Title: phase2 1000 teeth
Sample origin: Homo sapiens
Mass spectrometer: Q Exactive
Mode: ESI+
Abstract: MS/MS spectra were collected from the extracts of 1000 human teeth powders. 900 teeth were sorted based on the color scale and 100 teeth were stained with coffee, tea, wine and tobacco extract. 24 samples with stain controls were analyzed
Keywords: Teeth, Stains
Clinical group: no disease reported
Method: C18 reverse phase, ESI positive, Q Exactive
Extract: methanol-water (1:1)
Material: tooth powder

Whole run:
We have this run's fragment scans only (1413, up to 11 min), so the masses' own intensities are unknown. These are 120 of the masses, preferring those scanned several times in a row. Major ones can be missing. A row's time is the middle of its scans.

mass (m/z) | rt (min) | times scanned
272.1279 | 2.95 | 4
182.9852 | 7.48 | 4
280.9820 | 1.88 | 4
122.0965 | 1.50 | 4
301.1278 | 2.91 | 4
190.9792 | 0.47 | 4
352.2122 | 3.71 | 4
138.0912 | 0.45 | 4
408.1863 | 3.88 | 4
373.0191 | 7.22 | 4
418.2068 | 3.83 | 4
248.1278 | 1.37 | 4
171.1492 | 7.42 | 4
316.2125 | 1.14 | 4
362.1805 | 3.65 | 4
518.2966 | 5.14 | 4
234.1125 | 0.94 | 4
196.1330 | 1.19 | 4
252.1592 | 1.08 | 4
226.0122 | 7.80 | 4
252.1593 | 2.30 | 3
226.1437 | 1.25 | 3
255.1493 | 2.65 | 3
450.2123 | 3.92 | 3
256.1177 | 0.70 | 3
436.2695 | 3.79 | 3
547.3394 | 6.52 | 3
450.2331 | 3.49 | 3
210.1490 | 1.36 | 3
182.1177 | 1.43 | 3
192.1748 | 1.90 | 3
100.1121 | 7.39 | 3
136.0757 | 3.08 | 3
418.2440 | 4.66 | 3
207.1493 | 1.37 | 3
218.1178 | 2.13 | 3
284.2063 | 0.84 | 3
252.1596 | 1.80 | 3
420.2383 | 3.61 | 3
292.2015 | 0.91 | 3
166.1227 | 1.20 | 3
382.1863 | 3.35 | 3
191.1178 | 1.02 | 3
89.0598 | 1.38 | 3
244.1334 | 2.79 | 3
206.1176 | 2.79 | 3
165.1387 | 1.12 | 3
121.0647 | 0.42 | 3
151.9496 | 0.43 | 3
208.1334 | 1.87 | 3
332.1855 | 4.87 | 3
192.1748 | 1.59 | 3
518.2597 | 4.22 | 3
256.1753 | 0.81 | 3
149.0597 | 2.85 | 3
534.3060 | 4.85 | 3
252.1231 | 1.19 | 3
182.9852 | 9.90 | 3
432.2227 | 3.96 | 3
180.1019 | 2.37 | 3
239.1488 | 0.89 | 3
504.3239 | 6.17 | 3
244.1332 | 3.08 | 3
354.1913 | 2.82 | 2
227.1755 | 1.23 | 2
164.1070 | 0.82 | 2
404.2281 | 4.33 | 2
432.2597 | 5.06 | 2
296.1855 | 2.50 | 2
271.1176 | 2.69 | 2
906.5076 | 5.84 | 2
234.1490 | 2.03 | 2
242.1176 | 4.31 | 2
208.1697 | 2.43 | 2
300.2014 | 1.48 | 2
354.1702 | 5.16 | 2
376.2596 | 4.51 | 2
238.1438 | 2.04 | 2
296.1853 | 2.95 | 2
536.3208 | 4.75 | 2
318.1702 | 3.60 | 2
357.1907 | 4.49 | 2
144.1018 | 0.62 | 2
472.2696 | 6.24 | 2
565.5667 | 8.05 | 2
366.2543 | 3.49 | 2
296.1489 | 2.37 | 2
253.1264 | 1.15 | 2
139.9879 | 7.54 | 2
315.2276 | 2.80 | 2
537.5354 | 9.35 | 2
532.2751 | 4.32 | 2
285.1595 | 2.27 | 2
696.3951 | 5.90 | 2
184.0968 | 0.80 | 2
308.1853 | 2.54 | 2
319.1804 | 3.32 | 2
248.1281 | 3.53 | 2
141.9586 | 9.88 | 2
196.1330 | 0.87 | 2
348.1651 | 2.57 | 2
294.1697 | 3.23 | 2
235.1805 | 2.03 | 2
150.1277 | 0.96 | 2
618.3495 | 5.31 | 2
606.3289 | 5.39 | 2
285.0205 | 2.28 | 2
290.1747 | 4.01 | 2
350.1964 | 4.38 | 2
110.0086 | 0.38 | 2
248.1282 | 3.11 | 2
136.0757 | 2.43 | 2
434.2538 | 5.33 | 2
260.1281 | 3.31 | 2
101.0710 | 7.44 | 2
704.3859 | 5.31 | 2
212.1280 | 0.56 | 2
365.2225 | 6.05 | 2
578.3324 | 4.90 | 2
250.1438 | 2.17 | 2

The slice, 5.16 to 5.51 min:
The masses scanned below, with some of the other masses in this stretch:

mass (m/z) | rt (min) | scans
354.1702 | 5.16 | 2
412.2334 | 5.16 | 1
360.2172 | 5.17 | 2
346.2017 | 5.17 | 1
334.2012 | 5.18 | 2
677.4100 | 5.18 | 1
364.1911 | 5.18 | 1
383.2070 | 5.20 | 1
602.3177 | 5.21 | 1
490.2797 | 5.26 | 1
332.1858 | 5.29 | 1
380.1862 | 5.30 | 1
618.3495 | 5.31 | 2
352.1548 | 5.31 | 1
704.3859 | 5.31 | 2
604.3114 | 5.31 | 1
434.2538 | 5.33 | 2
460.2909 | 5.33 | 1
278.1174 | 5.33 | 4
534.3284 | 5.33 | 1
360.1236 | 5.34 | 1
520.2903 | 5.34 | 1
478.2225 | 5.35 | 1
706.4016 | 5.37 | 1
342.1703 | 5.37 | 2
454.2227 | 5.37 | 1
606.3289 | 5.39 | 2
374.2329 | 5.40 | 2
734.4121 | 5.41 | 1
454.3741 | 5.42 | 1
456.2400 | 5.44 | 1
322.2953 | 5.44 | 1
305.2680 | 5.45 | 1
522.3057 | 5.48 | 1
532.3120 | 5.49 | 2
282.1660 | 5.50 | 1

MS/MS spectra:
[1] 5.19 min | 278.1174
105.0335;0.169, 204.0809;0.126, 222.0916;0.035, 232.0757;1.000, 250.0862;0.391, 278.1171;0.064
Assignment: Putatively Ethyl 2-cyano-3,3-diphenylacrylate (C18H15NO2, [M+H]+): CCOC(=O)C(C#N)=C(c1ccccc1)c1ccccc1.
Fragment ions: 105.0335: C7H5O+ | 204.0809: C15H10N+ (*C(C#N)=C(c1ccccc1)c1ccccc1) | 222.0916: C15H12NO+ loss of C3H4O | 232.0757: C16H10NO+ loss of C2H6O | 250.0862: C16H12NO2+ loss of C2H4 | 278.1171: C18H16NO2+ precursor

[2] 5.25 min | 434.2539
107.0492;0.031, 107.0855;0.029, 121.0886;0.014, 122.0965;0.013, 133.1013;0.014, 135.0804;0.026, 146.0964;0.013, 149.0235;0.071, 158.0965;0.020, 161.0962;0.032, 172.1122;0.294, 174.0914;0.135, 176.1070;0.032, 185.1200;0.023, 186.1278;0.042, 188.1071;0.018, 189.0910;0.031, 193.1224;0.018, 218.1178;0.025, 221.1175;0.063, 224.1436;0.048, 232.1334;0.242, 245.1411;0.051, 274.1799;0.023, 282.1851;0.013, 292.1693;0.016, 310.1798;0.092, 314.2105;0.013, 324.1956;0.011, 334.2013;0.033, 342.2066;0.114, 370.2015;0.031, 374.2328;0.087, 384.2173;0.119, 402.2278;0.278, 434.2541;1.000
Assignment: Ion C24H36NO6+, likely [M+H]+ of C24H35NO6; structure open.
Fragment ions: 107.0492: C7H7O+ | 107.0855: C8H11+ | 122.0965: C8H12N+ | 133.1013: C10H13+ | 135.0804: C9H11O+ | 146.0964: C10H12N+ | 149.0235: C8H5O3+ | 158.0965: C11H12N+ | 161.0962: C11H13O+ | 172.1122: C12H14N+ | 174.0914: C11H12NO+ | 176.1070: C11H14NO+ | 186.1278: C13H16N+ | 188.1071: C12H14NO+ | 189.0910: C12H13O2+ | 193.1224: C12H17O2+ | 218.1178: C13H16NO2+ | 221.1175: C13H17O3+ | 224.1436: C16H18N+ | 232.1334: C14H18NO2+ | 245.1411: C15H19NO2+• | 274.1799: C17H24NO2+ | 282.1851: C19H24NO+ | 314.2105: C20H28NO2+ | 334.2013: C19H28NO4+ | 342.2066: C21H28NO3+ loss of C3H8O3 | 370.2015: C22H28NO4+ | 374.2328: C22H32NO4+ loss of C2H4O2 | 384.2173: C23H30NO4+ | 402.2278: C23H32NO5+ loss of CH4O | 434.2541: C24H36NO6+ precursor

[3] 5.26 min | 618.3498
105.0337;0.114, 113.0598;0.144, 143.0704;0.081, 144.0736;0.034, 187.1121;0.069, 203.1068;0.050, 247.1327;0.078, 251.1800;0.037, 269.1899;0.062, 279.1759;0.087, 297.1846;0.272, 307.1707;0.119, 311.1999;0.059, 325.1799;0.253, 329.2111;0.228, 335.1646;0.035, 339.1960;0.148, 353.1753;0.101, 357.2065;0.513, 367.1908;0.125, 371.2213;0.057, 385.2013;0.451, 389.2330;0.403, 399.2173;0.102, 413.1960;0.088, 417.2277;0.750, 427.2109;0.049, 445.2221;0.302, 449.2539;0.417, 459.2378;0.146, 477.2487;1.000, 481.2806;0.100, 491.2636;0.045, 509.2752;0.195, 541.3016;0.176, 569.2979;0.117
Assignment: By mass alone: 143.0704 C7H11O3+, 113.0598 C6H9O2+.

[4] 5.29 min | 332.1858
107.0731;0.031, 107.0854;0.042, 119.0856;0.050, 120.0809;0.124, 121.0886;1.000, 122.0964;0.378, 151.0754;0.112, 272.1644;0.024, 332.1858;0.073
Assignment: Tentative composition C19H26NO4+.
Fragment ions: 107.0854: C8H11+ | 119.0856: C9H11+ | 120.0809: C8H10N+ | 121.0886: C8H11N+• | 122.0964: C8H12N+ | 151.0754: C9H11O2+ | 332.1858: C19H26NO4+ precursor

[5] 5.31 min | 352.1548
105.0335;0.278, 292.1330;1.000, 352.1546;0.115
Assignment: The ion is C21H22NO4+.
Fragment ions: 105.0335: C7H5O+ | 292.1330: C19H18NO2+ loss of C2H4O2 | 352.1546: C21H22NO4+ precursor

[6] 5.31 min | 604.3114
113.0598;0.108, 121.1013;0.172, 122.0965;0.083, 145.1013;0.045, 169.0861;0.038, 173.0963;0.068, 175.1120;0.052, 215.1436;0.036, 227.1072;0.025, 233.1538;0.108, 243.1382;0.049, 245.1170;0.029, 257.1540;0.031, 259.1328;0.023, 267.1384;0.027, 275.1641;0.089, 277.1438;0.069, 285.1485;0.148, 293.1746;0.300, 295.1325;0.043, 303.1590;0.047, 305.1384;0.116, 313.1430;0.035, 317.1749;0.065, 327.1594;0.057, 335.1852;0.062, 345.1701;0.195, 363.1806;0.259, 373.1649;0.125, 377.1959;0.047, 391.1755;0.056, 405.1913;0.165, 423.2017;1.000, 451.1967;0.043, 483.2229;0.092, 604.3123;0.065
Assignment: Tentative composition C32H46NO10+.
Fragment ions: 113.0598: C6H9O2+ | 121.1013: C9H13+ | 145.1013: C11H13+ | 173.0963: C12H13O+ | 175.1120: C12H15O+ | 233.1538: C15H21O2+ | 243.1382: C16H19O2+ | 275.1641: C17H23O3+ | 277.1438: C16H21O4+ | 285.1485: C18H21O3+ | 293.1746: C17H25O4+ | 295.1325: C19H19O3+ | 303.1590: C18H23O4+ | 305.1384: C17H21O5+ | 317.1749: C19H25O4+ | 327.1594: C20H23O4+ | 335.1852: C19H27O5+ | 345.1701: C20H25O5+ | 363.1806: C20H27O6+ | 373.1649: C21H25O6+ | 377.1959: C21H29O6+ | 391.1755: C21H27O7+ | 405.1913: C22H29O7+ | 423.2017: C22H31O8+ | 451.1967: C23H31O9+ | 483.2229: C24H35O10+ | 604.3123: C32H46NO10+ precursor

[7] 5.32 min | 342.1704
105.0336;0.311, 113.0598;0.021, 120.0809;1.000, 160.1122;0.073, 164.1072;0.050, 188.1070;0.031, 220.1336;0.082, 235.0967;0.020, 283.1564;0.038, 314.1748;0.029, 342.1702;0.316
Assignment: Tentative composition C20H24NO4+.
Fragment ions: 105.0336: C7H5O+ | 120.0809: C8H10N+ | 160.1122: C11H14N+ | 164.1072: C10H14NO+ | 220.1336: C13H18NO2+ | 342.1702: C20H24NO4+ precursor

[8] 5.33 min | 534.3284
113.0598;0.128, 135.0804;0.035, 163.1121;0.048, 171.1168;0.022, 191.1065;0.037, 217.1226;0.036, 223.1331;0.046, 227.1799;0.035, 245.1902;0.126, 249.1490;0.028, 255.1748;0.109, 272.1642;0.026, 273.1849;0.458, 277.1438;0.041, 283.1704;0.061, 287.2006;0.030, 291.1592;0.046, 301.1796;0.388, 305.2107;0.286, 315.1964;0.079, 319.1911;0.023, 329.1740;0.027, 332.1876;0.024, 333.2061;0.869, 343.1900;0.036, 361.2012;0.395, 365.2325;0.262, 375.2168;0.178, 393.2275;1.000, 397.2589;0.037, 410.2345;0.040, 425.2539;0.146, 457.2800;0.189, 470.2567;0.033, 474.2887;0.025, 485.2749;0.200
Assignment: By mass alone: 113.0598 C6H9O2+.

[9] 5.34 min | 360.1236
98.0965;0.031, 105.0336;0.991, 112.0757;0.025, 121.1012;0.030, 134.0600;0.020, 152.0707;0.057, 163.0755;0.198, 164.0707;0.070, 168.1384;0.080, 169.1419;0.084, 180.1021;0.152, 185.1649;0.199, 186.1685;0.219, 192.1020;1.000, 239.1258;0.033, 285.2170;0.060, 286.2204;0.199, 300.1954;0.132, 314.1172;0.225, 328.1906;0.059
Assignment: Candidate ion formulas, none certain: C22H18NO4+ 0.54; C16H24Cl2N3O2+ 0.16. If C22H18NO4+: assigned ions: 314.1172 C21H16NO2+, 164.0707 C9H10NO2+, 163.0755 C10H11O2+, 152.0707 C8H10NO2+, 105.0336 C7H5O+. Losses from the precursor: CH2O2 to 314.1172.

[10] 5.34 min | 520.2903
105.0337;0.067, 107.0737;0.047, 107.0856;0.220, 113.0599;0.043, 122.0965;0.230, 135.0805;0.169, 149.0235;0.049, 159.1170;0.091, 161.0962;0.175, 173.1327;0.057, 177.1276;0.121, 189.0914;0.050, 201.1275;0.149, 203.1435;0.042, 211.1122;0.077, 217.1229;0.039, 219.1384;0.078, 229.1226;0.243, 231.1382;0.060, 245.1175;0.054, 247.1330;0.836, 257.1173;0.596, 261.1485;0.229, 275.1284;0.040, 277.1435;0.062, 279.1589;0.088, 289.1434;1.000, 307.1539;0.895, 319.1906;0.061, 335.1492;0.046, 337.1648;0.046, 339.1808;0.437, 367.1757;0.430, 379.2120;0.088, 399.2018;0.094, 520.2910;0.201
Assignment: Tentative composition C28H42NO8+.
Fragment ions: 105.0337: C7H5O+ | 107.0856: C8H11+ | 113.0599: C6H9O2+ | 122.0965: C8H12N+ | 135.0805: C9H11O+ | 149.0235: C8H5O3+ | 159.1170: C12H15+ | 161.0962: C11H13O+ | 173.1327: C13H17+ | 177.1276: C12H17O+ | 189.0914: C12H13O2+ | 201.1275: C14H17O+ | 203.1435: C14H19O+ | 211.1122: C15H15O+ | 219.1384: C14H19O2+ | 229.1226: C15H17O2+ | 231.1382: C15H19O2+ | 245.1175: C15H17O3+ | 247.1330: C15H19O3+ | 257.1173: C16H17O3+ | 261.1485: C16H21O3+ | 277.1435: C16H21O4+ | 279.1589: C16H23O4+ | 289.1434: C17H21O4+ | 307.1539: C17H23O5+ | 319.1906: C19H27O4+ | 335.1492: C18H23O6+ | 337.1648: C18H25O6+ | 339.1808: C18H27O6+ | 367.1757: C19H27O7+ | 379.2120: C21H31O6+ | 399.2018: C20H31O8+ | 520.2910: C28H42NO8+ precursor

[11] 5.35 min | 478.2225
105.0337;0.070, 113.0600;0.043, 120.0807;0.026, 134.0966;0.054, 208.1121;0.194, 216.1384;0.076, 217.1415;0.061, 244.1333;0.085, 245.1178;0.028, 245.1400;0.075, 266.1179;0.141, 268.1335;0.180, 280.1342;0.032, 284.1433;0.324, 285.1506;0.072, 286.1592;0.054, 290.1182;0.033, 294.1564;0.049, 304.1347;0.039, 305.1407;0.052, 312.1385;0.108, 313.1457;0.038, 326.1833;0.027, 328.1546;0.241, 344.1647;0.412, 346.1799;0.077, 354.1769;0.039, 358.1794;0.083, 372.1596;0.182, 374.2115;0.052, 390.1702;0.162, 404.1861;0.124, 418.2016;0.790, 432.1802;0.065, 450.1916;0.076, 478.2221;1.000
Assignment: The ion is C28H32NO6+.
Fragment ions: 105.0337: C7H5O+ | 113.0600: C6H9O2+ | 134.0966: C9H12N+ | 208.1121: C15H14N+ | 216.1384: C14H18NO+ | 244.1333: C15H18NO2+ | 266.1179: C17H16NO2+ | 268.1335: C17H18NO2+ | 280.1342: C18H18NO2+ | 284.1433: C21H18N+ | 286.1592: C21H20N+ | 290.1182: C19H16NO2+ | 312.1385: C22H18NO+ | 328.1546: C19H22NO4+ | 344.1647: C23H22NO2+ | 346.1799: C23H24NO2+ | 358.1794: C24H24NO2+ | 372.1596: C24H22NO3+ | 374.2115: C25H28NO2+ | 390.1702: C24H24NO4+ loss of C4H8O2 | 404.1861: C25H26NO4+ loss of C3H6O2 | 418.2016: C26H28NO4+ loss of C2H4O2 | 432.1802: C26H26NO5+ loss of C2H6O | 450.1916: C26H28NO6+ loss of C2H4 | 478.2221: C28H32NO6+ precursor

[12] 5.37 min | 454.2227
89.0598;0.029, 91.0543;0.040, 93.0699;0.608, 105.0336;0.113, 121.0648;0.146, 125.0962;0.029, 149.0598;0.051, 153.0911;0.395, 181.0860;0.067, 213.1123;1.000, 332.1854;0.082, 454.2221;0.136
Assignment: Best formula C26H31NO6 as [M+H]+; not identified further.
Fragment ions: 93.0699: C7H9+ | 105.0336: C7H5O+ | 121.0648: C8H9O+ | 149.0598: C9H9O2+ | 153.0911: C9H13O2+ | 181.0860: C10H13O3+ | 213.1123: C11H17O4+ | 332.1854: C19H26NO4+ | 454.2221: C26H32NO6+ precursor

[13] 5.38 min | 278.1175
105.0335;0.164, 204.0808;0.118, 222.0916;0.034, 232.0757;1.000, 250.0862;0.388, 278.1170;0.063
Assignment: C18H15NO2, seen as [M+H]+. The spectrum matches Ethyl 2-cyano-3,3-diphenylacrylate, C(#N)C(C(=O)OCC)=C(c1ccccc1)c1ccccc1 (MSI level 2).
Fragment ions: 105.0335: C7H5O+ | 204.0808: C15H10N+ (*C(C#N)=C(c1ccccc1)c1ccccc1) | 222.0916: C15H12NO+ loss of C3H4O | 232.0757: C16H10NO+ loss of C2H6O | 250.0862: C16H12NO2+ loss of C2H4 | 278.1170: C18H16NO2+ precursor

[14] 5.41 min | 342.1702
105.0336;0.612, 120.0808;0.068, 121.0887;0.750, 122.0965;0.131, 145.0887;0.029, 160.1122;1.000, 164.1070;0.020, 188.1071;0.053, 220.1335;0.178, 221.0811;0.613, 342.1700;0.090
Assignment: The ion is C20H24NO4+. Class: Benzene and substituted derivatives.
Fragment ions: 105.0336: C7H5O+ | 120.0808: C8H10N+ | 121.0887: C8H11N+• | 122.0965: C8H12N+ | 160.1122: C11H14N+ | 188.1071: C12H14NO+ | 220.1335: C13H18NO2+ | 221.0811: C12H13O4+ | 342.1700: C20H24NO4+ precursor

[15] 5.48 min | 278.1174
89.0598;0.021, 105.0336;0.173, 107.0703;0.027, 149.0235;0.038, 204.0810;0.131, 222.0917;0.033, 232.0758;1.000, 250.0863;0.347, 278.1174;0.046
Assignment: C18H15NO2, seen as [M+H]+. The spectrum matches Ethyl 2-cyano-3,3-diphenylacrylate, CCOC(=O)C(C#N)=C(c1ccccc1)c1ccccc1 (MSI level 2).
Fragment ions: 105.0336: C7H5O+ | 204.0810: C15H10N+ (*C(C#N)=C(c1ccccc1)c1ccccc1) | 222.0917: C15H12NO+ loss of C3H4O | 232.0758: C16H10NO+ loss of C2H6O | 250.0863: C16H12NO2+ loss of C2H4 | 278.1174: C18H16NO2+ precursor

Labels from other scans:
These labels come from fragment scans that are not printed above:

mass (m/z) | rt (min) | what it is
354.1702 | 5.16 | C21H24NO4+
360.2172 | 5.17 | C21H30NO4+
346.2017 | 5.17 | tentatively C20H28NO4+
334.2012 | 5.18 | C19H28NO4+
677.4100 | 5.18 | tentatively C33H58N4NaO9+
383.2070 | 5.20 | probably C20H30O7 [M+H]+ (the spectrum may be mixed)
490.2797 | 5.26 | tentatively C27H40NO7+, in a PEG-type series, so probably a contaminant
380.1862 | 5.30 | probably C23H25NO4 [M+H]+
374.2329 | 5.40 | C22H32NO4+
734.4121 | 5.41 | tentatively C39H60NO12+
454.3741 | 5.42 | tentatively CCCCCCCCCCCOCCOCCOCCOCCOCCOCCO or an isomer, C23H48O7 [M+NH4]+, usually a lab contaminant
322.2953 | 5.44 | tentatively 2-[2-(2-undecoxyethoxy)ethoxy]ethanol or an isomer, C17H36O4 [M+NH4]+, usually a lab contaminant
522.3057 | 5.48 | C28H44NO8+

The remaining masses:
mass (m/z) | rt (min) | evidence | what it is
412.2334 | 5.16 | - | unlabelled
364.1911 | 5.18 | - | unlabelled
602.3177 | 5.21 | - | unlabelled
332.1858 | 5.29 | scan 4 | tentatively C19H26NO4+
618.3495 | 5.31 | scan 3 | unlabelled
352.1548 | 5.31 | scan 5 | C21H22NO4+
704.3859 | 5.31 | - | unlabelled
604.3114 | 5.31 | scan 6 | tentatively C32H46NO10+
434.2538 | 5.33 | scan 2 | probably C24H35NO6 [M+H]+
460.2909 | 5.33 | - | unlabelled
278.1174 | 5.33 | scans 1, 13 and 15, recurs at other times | putatively Ethyl 2-cyano-3,3-diphenylacrylate, C18H15NO2 [M+H]+ (perhaps background, or a peak's tail)
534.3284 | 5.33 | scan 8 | unlabelled
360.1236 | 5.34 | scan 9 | unlabelled
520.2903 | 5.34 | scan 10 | tentatively C28H42NO8+
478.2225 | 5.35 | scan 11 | C28H32NO6+
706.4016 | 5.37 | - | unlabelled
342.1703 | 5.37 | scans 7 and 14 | tentatively C20H24NO4+
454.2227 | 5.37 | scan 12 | probably C26H31NO6 [M+H]+
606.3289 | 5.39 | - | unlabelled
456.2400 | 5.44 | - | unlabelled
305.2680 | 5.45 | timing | probably [M+H]+ of the molecule that gives 322.2953 (tentatively 2-[2-(2-undecoxyethoxy)ethoxy]ethanol or an isomer), usually a lab contaminant
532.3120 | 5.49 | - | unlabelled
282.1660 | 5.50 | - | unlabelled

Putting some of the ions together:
- At 5.44 min, 2 masses probably come from one molecule, tentatively 2-[2-(2-undecoxyethoxy)ethoxy]ethanol or an isomer (C17H36O4), usually a lab contaminant: 322.2953 [M+NH4]+ and 305.2680 [M+H]+.